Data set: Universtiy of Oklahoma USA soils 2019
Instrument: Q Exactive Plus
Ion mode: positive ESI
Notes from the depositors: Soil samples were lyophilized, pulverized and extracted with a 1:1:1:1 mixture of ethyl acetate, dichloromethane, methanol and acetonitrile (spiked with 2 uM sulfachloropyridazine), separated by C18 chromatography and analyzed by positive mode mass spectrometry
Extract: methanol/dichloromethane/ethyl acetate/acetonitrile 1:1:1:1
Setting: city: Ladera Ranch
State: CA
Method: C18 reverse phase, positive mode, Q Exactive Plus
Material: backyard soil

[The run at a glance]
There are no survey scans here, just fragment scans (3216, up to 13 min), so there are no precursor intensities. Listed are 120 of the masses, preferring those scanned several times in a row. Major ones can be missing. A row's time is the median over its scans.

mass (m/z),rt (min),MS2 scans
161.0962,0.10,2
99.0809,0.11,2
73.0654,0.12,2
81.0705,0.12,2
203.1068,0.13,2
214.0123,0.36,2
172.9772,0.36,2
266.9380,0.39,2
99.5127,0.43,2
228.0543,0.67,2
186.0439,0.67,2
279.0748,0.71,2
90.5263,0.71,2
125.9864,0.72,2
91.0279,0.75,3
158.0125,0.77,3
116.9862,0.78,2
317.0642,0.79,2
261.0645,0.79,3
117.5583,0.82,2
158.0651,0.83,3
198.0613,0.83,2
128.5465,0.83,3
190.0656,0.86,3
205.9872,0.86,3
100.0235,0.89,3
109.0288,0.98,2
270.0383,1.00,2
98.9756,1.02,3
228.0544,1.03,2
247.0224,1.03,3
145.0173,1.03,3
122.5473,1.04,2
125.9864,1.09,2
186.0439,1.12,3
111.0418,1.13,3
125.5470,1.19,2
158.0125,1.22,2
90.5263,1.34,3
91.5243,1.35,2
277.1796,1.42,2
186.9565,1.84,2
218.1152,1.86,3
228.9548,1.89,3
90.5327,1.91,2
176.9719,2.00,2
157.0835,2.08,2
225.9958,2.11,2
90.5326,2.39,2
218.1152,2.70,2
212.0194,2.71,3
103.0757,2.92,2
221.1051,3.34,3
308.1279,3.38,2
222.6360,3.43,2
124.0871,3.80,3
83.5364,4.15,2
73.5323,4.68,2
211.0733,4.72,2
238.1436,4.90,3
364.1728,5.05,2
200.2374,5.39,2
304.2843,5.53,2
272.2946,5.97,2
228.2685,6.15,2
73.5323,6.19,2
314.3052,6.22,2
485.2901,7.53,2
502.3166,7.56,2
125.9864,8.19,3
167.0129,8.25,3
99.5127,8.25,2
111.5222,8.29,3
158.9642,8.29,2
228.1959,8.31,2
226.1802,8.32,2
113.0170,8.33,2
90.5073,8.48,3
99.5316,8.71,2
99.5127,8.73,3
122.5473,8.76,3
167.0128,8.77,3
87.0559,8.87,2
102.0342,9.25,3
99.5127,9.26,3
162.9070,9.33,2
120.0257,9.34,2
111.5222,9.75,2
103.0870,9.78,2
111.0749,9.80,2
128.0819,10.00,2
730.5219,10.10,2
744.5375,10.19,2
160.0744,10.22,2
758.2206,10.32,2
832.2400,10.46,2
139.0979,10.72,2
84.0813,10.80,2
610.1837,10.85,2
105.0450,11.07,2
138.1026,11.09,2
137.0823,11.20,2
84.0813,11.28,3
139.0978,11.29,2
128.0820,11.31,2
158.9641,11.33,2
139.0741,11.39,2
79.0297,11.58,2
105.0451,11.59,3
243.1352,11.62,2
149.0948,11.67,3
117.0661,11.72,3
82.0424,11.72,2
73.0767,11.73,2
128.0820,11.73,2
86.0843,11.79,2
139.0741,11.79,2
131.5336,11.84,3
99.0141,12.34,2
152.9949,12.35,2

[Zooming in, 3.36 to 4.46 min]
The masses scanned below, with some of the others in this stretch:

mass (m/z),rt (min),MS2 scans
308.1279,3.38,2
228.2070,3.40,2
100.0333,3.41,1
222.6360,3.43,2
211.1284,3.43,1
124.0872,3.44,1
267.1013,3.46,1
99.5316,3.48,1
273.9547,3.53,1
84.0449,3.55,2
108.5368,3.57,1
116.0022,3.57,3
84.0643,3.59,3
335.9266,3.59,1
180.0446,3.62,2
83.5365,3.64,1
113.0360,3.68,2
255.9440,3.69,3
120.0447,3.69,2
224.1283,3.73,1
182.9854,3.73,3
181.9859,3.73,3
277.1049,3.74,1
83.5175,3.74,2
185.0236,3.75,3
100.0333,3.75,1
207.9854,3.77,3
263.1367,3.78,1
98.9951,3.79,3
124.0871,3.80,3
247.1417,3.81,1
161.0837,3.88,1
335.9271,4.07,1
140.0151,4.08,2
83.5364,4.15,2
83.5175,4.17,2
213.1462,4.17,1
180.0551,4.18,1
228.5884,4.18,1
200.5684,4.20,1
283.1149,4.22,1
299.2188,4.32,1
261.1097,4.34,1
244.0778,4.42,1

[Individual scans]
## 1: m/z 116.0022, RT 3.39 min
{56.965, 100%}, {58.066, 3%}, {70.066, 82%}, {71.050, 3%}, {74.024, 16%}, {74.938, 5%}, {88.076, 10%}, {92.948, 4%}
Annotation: No confident match or formula.

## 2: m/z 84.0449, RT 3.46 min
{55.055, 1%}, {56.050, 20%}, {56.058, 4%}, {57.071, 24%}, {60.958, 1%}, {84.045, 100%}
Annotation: Ion C4H6NO+, likely [M+H]+ of C4H5NO; structure open.

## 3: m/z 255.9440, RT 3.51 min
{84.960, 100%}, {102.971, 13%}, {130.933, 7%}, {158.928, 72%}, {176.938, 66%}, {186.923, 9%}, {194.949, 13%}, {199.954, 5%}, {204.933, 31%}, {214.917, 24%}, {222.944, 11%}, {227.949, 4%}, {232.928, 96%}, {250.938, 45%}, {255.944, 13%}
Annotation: Likely inorganic or metal-containing ion.

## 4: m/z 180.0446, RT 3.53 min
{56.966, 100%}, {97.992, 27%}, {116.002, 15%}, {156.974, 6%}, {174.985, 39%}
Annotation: Likely calcium adduct ion: CaC6H10N3O+.

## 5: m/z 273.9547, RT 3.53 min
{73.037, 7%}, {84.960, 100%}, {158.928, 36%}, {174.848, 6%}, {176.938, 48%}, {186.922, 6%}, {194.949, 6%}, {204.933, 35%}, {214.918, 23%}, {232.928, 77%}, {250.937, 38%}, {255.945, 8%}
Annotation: Likely inorganic or metal-containing ion.

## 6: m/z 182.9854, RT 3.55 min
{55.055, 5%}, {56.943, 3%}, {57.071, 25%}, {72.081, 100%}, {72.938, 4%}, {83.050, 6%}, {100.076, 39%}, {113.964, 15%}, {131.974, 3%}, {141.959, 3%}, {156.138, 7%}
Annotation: Likely iron adduct ion: FeC5H7N2O2+. A better scan would help confirm this.

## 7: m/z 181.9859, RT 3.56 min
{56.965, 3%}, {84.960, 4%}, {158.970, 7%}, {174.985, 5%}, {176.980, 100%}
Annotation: Likely inorganic or metal-containing ion.

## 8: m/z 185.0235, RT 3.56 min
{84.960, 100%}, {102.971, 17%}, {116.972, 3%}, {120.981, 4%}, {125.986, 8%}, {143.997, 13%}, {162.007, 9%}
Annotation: Likely calcium adduct ion: CaC5H9N2O3+.

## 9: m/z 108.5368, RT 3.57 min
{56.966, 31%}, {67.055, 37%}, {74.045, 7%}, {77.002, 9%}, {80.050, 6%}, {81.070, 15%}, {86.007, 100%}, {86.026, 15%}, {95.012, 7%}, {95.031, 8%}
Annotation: Not annotated.

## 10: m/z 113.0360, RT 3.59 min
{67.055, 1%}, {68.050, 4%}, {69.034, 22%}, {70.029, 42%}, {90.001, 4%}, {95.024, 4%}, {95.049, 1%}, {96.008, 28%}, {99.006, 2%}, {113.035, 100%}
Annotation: [M+H]+ of C4H4N2O2; best candidate, uncertain: Uracil, O=c1cc[nH]c(=O)[nH]1.
Candidates for C4H4N2O2 [M+H]+, with the chance of each: 0.52 Uracil, O=c1cc[nH]c(=O)[nH]1; 0.48 something else
Peak formulas, by exact mass: 70.029 C3H4NO+ (loss of HNCO); 95.024 C4H3N2O+ (loss of H2O); 96.008 C4H2NO2+ (loss of NH3); 113.035 C4H5N2O2+ (precursor)

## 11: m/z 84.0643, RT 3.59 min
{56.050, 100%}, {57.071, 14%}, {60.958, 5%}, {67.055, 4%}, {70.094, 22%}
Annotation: Not annotated.

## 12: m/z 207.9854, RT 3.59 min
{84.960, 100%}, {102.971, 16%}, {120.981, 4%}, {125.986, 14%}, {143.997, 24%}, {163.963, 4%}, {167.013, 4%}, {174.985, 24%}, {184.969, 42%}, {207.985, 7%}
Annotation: Likely inorganic or metal-containing ion.

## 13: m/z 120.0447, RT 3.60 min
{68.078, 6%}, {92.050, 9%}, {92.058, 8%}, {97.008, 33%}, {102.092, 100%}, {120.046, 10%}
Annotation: Ion formula probably C7H6NO+. The call may need more than this one scan.

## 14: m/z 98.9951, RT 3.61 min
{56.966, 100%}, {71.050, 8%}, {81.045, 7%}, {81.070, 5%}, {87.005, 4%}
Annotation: No confident match or formula.

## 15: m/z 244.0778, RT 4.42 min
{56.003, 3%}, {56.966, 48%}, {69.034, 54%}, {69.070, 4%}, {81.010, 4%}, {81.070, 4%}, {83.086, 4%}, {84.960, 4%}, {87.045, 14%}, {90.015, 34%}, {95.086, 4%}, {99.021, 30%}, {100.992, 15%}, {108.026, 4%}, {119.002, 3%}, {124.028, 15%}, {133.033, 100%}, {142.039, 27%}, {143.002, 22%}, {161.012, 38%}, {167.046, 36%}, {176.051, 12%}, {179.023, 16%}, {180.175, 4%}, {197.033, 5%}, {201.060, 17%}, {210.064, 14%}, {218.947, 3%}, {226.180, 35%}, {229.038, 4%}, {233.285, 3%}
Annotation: Low-mass fragments fit 87.045 C4H7O2+, 69.034 C4H5O+.

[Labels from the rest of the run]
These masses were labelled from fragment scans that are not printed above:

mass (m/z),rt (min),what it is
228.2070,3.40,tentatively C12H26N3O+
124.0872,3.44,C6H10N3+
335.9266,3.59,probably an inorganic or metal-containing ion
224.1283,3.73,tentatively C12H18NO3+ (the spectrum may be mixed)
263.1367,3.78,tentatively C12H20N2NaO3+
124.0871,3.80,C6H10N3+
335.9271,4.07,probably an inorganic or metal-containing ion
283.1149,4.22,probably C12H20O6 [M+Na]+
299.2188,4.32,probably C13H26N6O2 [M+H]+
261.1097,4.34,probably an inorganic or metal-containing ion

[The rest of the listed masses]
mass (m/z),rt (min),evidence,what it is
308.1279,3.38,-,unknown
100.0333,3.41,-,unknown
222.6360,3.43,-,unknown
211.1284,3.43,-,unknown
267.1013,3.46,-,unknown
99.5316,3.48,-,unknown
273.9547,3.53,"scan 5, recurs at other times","probably an inorganic or metal-containing ion (perhaps background, or a peak's tail)"
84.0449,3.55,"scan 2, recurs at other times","probably C4H5NO [M+H]+ (perhaps background, or a peak's tail)"
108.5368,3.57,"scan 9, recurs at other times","unknown (perhaps background, or a peak's tail)"
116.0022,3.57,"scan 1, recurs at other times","unknown (perhaps background, or a peak's tail)"
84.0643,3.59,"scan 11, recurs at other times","unknown (perhaps background, or a peak's tail)"
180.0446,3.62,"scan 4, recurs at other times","probably a calcium adduct ion (perhaps background, or a peak's tail)"
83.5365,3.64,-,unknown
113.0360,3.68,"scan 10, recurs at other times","tentatively Uracil, C4H4N2O2 [M+H]+ (perhaps background, or a peak's tail)"
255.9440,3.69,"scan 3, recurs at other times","probably an inorganic or metal-containing ion (perhaps background, or a peak's tail)"
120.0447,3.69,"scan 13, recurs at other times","tentatively C7H6NO+ (perhaps background, or a peak's tail)"
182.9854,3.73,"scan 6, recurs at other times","probably an iron adduct ion (perhaps background, or a peak's tail)"
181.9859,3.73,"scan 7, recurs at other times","probably an inorganic or metal-containing ion (perhaps background, or a peak's tail)"
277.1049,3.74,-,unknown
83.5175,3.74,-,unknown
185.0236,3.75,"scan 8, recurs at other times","probably a calcium adduct ion (perhaps background, or a peak's tail)"
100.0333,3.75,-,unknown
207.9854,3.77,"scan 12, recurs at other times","probably an inorganic or metal-containing ion (perhaps background, or a peak's tail)"
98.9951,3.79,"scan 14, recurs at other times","unknown (perhaps background, or a peak's tail)"
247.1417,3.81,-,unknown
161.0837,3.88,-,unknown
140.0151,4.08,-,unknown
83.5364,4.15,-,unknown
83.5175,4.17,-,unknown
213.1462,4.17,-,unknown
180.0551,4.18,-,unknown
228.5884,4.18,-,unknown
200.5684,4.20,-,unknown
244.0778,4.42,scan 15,unknown